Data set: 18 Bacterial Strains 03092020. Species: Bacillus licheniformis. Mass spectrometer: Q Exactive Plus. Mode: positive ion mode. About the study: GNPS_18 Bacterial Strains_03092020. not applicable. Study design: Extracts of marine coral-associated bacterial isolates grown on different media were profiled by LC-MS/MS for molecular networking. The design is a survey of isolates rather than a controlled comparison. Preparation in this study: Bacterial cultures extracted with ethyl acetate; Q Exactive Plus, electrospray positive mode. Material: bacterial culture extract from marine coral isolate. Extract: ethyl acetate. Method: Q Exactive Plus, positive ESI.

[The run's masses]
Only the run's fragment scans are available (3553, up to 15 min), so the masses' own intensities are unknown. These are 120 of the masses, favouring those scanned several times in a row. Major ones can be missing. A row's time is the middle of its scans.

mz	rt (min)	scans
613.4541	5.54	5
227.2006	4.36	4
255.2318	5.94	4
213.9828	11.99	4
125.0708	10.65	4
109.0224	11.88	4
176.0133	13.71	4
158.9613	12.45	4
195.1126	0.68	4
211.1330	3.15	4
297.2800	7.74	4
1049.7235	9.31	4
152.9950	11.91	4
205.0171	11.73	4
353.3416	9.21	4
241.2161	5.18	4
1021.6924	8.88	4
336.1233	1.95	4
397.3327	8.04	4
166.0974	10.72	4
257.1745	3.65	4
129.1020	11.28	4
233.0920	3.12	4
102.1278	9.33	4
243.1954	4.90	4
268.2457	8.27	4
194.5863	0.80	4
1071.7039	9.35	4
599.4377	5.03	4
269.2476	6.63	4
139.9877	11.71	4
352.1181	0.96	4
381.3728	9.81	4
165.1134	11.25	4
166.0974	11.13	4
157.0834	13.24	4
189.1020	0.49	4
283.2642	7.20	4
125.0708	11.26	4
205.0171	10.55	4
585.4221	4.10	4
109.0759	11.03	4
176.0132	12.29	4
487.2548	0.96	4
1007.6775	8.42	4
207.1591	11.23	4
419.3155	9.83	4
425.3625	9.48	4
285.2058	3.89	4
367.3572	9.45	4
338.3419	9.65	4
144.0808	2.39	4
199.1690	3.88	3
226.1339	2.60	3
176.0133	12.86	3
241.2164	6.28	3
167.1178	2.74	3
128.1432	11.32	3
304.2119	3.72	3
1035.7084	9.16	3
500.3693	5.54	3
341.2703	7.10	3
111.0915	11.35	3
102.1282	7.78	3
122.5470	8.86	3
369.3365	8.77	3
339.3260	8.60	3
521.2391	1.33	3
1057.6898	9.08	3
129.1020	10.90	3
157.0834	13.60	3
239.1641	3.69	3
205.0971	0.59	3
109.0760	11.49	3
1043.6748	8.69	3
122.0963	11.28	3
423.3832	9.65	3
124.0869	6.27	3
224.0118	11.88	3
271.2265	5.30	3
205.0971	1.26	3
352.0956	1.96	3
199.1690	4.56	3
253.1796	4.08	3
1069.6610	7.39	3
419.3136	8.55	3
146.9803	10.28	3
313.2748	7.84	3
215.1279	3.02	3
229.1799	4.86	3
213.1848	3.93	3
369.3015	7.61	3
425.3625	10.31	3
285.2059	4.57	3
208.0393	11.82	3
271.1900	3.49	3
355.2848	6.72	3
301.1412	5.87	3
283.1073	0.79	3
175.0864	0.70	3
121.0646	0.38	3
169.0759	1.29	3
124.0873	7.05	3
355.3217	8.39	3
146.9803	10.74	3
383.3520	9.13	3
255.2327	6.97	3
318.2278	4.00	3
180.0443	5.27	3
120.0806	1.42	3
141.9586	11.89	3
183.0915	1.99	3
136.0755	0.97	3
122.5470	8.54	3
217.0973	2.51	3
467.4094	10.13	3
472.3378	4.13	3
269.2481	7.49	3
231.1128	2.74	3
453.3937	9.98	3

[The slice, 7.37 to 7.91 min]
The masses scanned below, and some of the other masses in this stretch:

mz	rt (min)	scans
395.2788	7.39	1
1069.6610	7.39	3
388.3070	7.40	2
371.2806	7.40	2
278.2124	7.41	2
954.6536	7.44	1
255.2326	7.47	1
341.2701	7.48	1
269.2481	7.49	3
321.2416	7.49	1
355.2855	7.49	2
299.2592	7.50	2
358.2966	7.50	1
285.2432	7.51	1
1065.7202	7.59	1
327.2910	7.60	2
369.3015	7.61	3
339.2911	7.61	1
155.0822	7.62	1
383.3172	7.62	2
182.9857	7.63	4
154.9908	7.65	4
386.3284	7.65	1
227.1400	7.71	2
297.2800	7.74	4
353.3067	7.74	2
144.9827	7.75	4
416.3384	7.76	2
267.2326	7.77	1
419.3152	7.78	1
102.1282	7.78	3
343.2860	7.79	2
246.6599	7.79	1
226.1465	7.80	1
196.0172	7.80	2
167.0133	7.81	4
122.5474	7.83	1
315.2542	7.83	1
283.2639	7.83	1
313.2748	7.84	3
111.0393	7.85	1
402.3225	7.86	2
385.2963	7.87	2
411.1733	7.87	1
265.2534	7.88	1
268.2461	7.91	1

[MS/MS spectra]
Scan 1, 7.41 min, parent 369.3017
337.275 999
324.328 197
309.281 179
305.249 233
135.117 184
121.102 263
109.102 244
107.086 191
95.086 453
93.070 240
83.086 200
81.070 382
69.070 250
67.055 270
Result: Tentative composition C22H41O4+.
Annotated peaks:
67.055 C5H7+
69.070 C5H9+
81.070 C6H9+
83.086 C6H11+
93.070 C7H9+
95.086 C7H11+
107.086 C8H11+
109.102 C8H13+
121.102 C9H13+
135.117 C10H15+

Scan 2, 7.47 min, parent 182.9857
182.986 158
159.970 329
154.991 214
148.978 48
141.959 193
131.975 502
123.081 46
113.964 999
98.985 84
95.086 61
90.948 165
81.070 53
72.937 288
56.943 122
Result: Likely inorganic or metal-containing ion. This scan alone may not settle the call.

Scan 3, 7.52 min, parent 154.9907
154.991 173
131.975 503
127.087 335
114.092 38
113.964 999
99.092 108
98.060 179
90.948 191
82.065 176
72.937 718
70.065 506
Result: Likely iron adduct ion: FeC4H7N2O+.

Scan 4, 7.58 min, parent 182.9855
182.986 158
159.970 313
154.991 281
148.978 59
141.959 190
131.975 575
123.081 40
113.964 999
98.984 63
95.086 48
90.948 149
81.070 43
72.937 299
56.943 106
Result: Likely inorganic or metal-containing ion.

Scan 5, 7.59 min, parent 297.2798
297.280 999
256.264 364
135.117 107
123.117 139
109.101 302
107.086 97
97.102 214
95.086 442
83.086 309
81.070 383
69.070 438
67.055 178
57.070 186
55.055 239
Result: A weak lead: FA 18:1 methyl ester, C19H36O2, [M+H]+.
Annotated peaks:
55.055 C4H7+
57.070 C4H9+
67.055 C5H7+
69.070 C5H9+
81.070 C6H9+
83.086 C6H11+
95.086 C7H11+
97.102 C7H13+
107.086 C8H11+
109.101 C8H13+
123.117 C9H15+
135.117 C10H15+
297.280 C19H37O2+ (precursor)

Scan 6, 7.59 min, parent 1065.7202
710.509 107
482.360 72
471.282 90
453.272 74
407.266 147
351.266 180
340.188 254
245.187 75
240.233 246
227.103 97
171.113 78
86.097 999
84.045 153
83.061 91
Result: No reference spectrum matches. Formula: undetermined. Fragments with one fitting formula: 171.113 C8H15N2O2+, 86.097 C5H12N+, 84.045 C4H6NO+, 83.061 C4H7N2+. Often a marker: 86.097 (leucine or isoleucine immonium), 84.045 (glutamate or glutamine fragment); isomers are possible.

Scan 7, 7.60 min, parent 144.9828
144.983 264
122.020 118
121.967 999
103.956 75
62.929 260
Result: Likely inorganic or metal-containing ion.

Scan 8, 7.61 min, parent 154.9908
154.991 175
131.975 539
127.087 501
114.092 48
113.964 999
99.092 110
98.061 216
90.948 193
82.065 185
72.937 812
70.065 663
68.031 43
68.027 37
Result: Likely iron adduct ion: FeC4H7N2O+.

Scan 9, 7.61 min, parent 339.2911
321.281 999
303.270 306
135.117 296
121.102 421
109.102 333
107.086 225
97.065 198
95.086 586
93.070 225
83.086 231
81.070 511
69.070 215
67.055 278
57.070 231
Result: Composition C21H39O3+; not identified further.
Annotated peaks:
57.070 C4H9+
67.055 C5H7+
69.070 C5H9+
81.070 C6H9+
83.086 C6H11+
93.070 C7H9+
95.086 C7H11+
97.065 C6H9O+
107.086 C8H11+
109.102 C8H13+
121.102 C9H13+
135.117 C10H15+

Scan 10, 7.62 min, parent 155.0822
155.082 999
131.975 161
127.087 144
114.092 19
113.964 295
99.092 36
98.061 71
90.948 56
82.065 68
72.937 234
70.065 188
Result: Composition C7H11N2O2+; not identified further.

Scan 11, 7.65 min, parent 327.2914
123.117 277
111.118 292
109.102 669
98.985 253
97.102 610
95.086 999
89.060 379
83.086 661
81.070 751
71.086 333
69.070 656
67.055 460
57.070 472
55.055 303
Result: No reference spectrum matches. Formula: undetermined. Fragments with one fitting formula: 123.117 C9H15+, 109.102 C8H13+, 95.086 C7H11+, 89.060 C4H9O2+, 83.086 C6H11+, 81.070 C6H9+, 71.086 C5H11+, 69.070 C5H9+, 67.055 C5H7+, 57.070 C4H9+, 55.055 C4H7+. Often a marker: 89.060 (polyethylene glycol unit); isomers are possible.

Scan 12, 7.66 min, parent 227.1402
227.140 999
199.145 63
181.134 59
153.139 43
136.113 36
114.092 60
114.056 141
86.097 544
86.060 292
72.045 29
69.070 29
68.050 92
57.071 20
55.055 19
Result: [M+H]+ of C11H18N2O3; a weak lead is cyclo(L-Leu-L-4-Hyp), CC(C)CC1NC(=O)C2CC(O)CN2C1=O or something close to it.
Annotated peaks:
68.050 C4H6N+
69.070 C5H9+
72.045 C3H6NO+
86.060 C4H8NO+
86.097 C5H12N+
114.056 C5H8NO2+
114.092 C6H12NO+
136.113 C9H14N+ (C2H5NO3 lost)
153.139 C9H17N2+ (C2H2O3 lost)
181.134 C10H17N2O+ (CH2O2 lost)
199.145 C10H19N2O2+ (CO lost)
227.140 C11H19N2O3+ (precursor)
Chance of each structure for C11H18N2O3 [M+H]+:
cyclo(L-Leu-L-4-Hyp), CC(C)CC1NC(=O)C2CC(O)CN2C1=O, p=11%
CC(C)CC1NC(=O)C2C(O)CCN2C1=O, p=6%
CCC(C)C1NC(=O)C2CC(O)CN2C1=O, p=5%
CCC(C)C1NC(=O)C2C(O)CCN2C1=O, p=5%
none of these, p=73%

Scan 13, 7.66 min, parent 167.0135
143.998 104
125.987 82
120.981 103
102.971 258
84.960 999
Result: Likely inorganic or metal-containing ion.

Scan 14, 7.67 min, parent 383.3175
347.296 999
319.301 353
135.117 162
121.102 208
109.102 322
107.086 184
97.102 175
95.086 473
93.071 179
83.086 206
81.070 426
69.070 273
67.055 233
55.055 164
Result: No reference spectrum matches. Formula: undetermined. Losses from the precursor: 2 H2O to 347.296, CH2O2 + H2O to 319.301. Fragments with one fitting formula: 135.117 C10H15+, 121.102 C9H13+, 109.102 C8H13+, 107.086 C8H11+, 97.102 C7H13+, 95.086 C7H11+, 83.086 C6H11+, 81.070 C6H9+, 69.070 C5H9+, 67.055 C5H7+, 55.055 C4H7+.

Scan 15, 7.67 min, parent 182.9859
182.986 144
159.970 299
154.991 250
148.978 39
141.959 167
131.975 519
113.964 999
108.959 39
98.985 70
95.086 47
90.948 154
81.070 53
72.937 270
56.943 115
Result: Likely inorganic or metal-containing ion. This scan alone may not settle the call.

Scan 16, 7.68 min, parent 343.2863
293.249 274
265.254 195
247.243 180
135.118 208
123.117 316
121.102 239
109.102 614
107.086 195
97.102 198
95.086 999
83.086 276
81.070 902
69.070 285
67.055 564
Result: [M+H]+ of C20H38O4; a weak lead is Eicosanedioic acid, O=C(O)CCCCCCCCCCCCCCCCCCC(=O)O or something close to it.
Annotated peaks:
67.055 C5H7+
69.070 C5H9+
81.070 C6H9+
83.086 C6H11+
95.086 C7H11+
97.102 C7H13+
107.086 C8H11+
109.102 C8H13+
121.102 C9H13+
123.117 C9H15+
135.118 C10H15+
293.249 C19H33O2+
Chance of each structure for C20H38O4 [M+H]+:
Eicosanedioic acid, O=C(O)CCCCCCCCCCCCCCCCCCC(=O)O, p=42%
none of these, p=58%

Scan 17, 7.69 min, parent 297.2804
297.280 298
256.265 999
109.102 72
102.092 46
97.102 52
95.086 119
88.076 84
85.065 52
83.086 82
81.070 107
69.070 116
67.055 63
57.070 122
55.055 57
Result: Ion C19H37O2+, likely [M+H]+ of C19H36O2; structure open. Some main peaks are unassigned, so the spectrum may be mixed.

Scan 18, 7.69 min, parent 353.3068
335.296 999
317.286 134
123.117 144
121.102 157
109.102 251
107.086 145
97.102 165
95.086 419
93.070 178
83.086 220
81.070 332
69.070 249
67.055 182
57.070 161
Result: Composition C22H41O3+; not identified further.
Annotated peaks:
57.070 C4H9+
67.055 C5H7+
69.070 C5H9+
81.070 C6H9+
83.086 C6H11+
93.070 C7H9+
95.086 C7H11+
97.102 C7H13+
107.086 C8H11+
109.102 C8H13+
121.102 C9H13+
123.117 C9H15+

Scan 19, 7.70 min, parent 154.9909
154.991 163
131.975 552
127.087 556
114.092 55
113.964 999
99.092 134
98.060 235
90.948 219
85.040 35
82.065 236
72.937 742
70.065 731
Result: Likely iron adduct ion: FeC4H7N2O+.

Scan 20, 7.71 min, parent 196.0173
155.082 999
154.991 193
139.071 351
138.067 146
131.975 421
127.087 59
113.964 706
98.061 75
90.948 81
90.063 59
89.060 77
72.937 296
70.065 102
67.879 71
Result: Likely iron adduct ion: FeC6H10N3O+.

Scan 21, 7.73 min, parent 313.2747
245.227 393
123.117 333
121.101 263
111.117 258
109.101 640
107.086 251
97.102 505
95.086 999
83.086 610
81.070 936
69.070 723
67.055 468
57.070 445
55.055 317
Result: Composition C19H37O3+; not identified further.
Annotated peaks:
55.055 C4H7+
57.070 C4H9+
67.055 C5H7+
69.070 C5H9+
81.070 C6H9+
83.086 C6H11+
95.086 C7H11+
97.102 C7H13+
107.086 C8H11+
109.101 C8H13+
111.117 C8H15+
121.101 C9H13+
123.117 C9H15+
245.227 C18H29+

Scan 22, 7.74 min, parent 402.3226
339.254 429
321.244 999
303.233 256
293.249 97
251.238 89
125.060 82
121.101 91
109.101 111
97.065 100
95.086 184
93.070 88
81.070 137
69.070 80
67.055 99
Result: Ion C22H44NO5+, likely [M+NH4]+ of C22H40O5; structure open.

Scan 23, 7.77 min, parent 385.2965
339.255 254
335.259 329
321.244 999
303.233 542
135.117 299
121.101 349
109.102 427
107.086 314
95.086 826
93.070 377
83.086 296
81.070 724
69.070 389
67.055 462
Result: Appears at about the same time as scan 22, and together they fit one molecule, C22H40O5, as [M+NH4]+ there and [M+H]+ here. That would make the ion C22H41O5+.
Annotated peaks:
67.055 C5H7+
69.070 C5H9+
81.070 C6H9+
83.086 C6H11+
93.070 C7H9+
95.086 C7H11+
107.086 C8H11+
109.102 C8H13+
121.101 C9H13+
135.117 C10H15+
303.233 C20H31O2+
335.259 C21H35O3+

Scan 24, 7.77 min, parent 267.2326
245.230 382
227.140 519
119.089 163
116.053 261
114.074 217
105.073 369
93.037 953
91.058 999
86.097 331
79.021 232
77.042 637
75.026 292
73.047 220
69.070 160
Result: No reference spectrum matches. Formula: undetermined. Fragments with one fitting formula: 69.070 C5H9+.

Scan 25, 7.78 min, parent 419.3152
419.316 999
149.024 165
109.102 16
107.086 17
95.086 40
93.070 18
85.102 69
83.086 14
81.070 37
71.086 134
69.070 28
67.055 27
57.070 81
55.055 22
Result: [M+H]+ of C26H42O4; a weak lead is Diisononyl phthalate, CC(C)CCCCCCOC(=O)c1ccccc1C(=O)OCCCCCCC(C)C or something close to it.
Annotated peaks:
55.055 C4H7+
57.070 C4H9+
67.055 C5H7+
69.070 C5H9+
71.086 C5H11+
81.070 C6H9+
83.086 C6H11+
85.102 C6H13+
93.070 C7H9+
95.086 C7H11+
107.086 C8H11+
109.102 C8H13+
149.024 C8H5O3+
419.316 C26H43O4+ (precursor)
Chance of each structure for C26H42O4 [M+H]+:
Diisononyl phthalate, CC(C)CCCCCCOC(=O)c1ccccc1C(=O)OCCCCCCC(C)C, p=33%
Dinonyl phthalate, CCCCCCCCCOC(=O)c1ccccc1C(=O)OCCCCCCCCC, p=5%
Bis(3,5,5-trimethylhexyl) phthalate, CC(CCOC(=O)c1ccccc1C(=O)OCCC(C)CC(C)(C)C)CC(C)(C)C, p=5%
Maxacalcitol, C=C1C(=CC=C2CCCC3(C)C2CCC3C(C)OCCC(C)(C)O)CC(O)CC1O, p=4%
none of these, p=53%

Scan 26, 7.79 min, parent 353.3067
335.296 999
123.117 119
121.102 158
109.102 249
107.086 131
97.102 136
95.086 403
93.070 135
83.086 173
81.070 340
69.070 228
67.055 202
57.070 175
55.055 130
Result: Composition C22H41O3+; not identified further.
Annotated peaks:
55.055 C4H7+
57.070 C4H9+
67.055 C5H7+
69.070 C5H9+
81.070 C6H9+
83.086 C6H11+
93.070 C7H9+
95.086 C7H11+
97.102 C7H13+
107.086 C8H11+
109.102 C8H13+
121.102 C9H13+
123.117 C9H15+

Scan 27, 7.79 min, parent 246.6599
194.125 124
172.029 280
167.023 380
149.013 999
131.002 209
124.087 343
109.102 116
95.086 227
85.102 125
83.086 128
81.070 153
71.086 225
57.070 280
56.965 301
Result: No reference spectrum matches. Formula: undetermined.

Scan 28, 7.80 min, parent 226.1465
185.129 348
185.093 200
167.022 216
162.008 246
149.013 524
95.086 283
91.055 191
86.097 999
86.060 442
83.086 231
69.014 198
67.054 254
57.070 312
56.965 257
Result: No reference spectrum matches. Formula: undetermined.

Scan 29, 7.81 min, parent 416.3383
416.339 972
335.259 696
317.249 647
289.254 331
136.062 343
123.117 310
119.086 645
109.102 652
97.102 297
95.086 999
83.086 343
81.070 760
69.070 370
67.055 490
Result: Ion C23H46NO5+, likely [M+NH4]+ of C23H42O5; structure open.
Annotated peaks:
67.055 C5H7+
69.070 C5H9+
81.070 C6H9+
83.086 C6H11+
95.086 C7H11+
97.102 C7H13+
109.102 C8H13+
119.086 C9H11+
123.117 C9H15+
335.259 C21H35O3+
416.339 C23H46NO5+ (precursor)

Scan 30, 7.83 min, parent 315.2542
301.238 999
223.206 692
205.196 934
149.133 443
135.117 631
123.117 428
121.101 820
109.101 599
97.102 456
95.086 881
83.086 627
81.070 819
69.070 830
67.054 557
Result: Ion C18H35O4+, likely [M+H]+ of C18H34O4; structure open.
Annotated peaks:
67.054 C5H7+
69.070 C5H9+
81.070 C6H9+
83.086 C6H11+
95.086 C7H11+
97.102 C7H13+
109.101 C8H13+
121.101 C9H13+
123.117 C9H15+
135.117 C10H15+
149.133 C11H17+
205.196 C15H25+
223.206 C15H27O+ (C3H8O3 lost)
301.238 C17H33O4+ (CH2 lost)

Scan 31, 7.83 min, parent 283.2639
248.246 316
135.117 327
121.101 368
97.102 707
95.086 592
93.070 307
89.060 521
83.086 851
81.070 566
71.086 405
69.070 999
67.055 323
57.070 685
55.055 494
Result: Composition C18H35O2+; not identified further.
Annotated peaks:
55.055 C4H7+
57.070 C4H9+
67.055 C5H7+
69.070 C5H9+
71.086 C5H11+
81.070 C6H9+
83.086 C6H11+
93.070 C7H9+
95.086 C7H11+
97.102 C7H13+
121.101 C9H13+
135.117 C10H15+

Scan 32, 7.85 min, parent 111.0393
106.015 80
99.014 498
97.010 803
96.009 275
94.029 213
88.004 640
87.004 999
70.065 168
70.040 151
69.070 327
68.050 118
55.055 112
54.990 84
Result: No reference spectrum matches. Formula: undetermined.

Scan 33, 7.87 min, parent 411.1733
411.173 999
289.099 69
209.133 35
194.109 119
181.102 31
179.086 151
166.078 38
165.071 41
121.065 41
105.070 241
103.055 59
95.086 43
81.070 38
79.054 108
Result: [M+H]+ of C24H27O4P; a weak lead is Trixylyl phosphate, Cc1cc(C)cc(OP(=O)(Oc2ccc(C)cc2C)Oc2cccc(C)c2C)c1 or something close to it.
Annotated peaks:
79.054 C6H7+
81.070 C6H9+
95.086 C7H11+
103.055 C8H7+
105.070 C8H9+
121.065 C8H9O+
165.071 C13H9+
166.078 C13H10+•
179.086 C14H11+
181.102 C14H13+
194.109 C15H14+•
209.133 C16H17+
289.099 C16H18O3P+
411.173 C24H28O4P+ (precursor)

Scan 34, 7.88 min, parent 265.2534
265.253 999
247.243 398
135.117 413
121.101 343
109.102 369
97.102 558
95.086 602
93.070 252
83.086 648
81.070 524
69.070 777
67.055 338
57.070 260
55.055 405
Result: Composition C18H33O+; not identified further. Class: Fatty Acyls.
Annotated peaks:
55.055 C4H7+
57.070 C4H9+
67.055 C5H7+
69.070 C5H9+
81.070 C6H9+
83.086 C6H11+
93.070 C7H9+
95.086 C7H11+
97.102 C7H13+
109.102 C8H13+
121.101 C9H13+
135.117 C10H15+
247.243 C18H31+ (H2O lost)
265.253 C18H33O+ (precursor)

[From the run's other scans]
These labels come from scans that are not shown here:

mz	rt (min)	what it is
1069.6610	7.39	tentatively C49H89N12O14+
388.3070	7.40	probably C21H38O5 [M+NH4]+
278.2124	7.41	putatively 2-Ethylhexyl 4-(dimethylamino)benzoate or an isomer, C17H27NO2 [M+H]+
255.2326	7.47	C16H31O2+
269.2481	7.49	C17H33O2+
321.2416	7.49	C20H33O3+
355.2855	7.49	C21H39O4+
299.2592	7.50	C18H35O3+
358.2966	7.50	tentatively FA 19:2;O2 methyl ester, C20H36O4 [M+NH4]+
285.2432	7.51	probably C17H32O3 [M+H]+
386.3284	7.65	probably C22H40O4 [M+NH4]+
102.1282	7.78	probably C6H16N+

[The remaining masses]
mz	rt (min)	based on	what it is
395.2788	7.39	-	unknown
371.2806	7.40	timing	probably [M+H]+ of the molecule that gives 388.3070 (C21H38O5)
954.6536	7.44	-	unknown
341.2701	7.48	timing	probably [M+H]+ of the molecule that gives 358.2966 (tentatively FA 19:2;O2 methyl ester)
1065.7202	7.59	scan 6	unknown
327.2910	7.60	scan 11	unknown
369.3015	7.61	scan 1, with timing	probably [M+H]+ of the molecule that gives 386.3284 (C22H40O4)
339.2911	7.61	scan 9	C21H39O3+
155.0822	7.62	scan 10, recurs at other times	probably C7H11N2O2+ (perhaps background, or a peak's tail)
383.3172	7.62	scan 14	unknown
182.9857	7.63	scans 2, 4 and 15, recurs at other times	probably an inorganic or metal-containing ion (perhaps background, or a peak's tail)
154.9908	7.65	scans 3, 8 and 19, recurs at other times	probably an iron adduct ion (perhaps background, or a peak's tail)
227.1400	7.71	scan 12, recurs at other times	tentatively cyclo(L-Leu-L-4-Hyp) or an isomer, C11H18N2O3 [M+H]+ (perhaps background, or a peak's tail)
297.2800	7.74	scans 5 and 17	tentatively FA 18:1 methyl ester, C19H36O2 [M+H]+
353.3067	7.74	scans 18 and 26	C22H41O3+
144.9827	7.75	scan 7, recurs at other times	probably an inorganic or metal-containing ion (perhaps background, or a peak's tail)
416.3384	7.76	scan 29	probably C23H42O5 [M+NH4]+
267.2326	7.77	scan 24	unknown
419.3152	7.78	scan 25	tentatively Diisononyl phthalate or an isomer, C26H42O4 [M+H]+, usually a lab contaminant
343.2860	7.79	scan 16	tentatively Eicosanedioic acid or an isomer, C20H38O4 [M+H]+
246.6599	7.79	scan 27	unknown
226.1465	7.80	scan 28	unknown
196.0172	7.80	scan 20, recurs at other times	probably an iron adduct ion (perhaps background, or a peak's tail)
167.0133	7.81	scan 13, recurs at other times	probably an inorganic or metal-containing ion (perhaps background, or a peak's tail)
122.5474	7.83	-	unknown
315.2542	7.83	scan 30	probably C18H34O4 [M+H]+
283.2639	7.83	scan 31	C18H35O2+
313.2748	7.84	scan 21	C19H37O3+
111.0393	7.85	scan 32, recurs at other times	unknown (perhaps background, or a peak's tail)
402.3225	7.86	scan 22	probably C22H40O5 [M+NH4]+
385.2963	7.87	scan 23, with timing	probably [M+H]+ of the molecule that gives 402.3225 (C22H40O5)
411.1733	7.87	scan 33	tentatively Trixylyl phosphate or an isomer, C24H27O4P [M+H]+, usually a lab contaminant
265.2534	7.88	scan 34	C18H33O+
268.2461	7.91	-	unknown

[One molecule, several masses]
- At 7.40 min, 2 masses probably come from one molecule, C21H38O5: 388.3070 [M+NH4]+ and 371.2806 [M+H]+.
- At 7.50 min, 2 masses probably come from one molecule, tentatively FA 19:2;O2 methyl ester (C20H36O4): 358.2966 [M+NH4]+ and 341.2701 [M+H]+.
- At 7.65 min, 2 masses probably come from one molecule, C22H40O4: 386.3284 [M+NH4]+ and 369.3015 [M+H]+.
- At 7.86 min, 2 masses probably come from one molecule, C22H40O5: 402.3225 [M+NH4]+ and 385.2963 [M+H]+.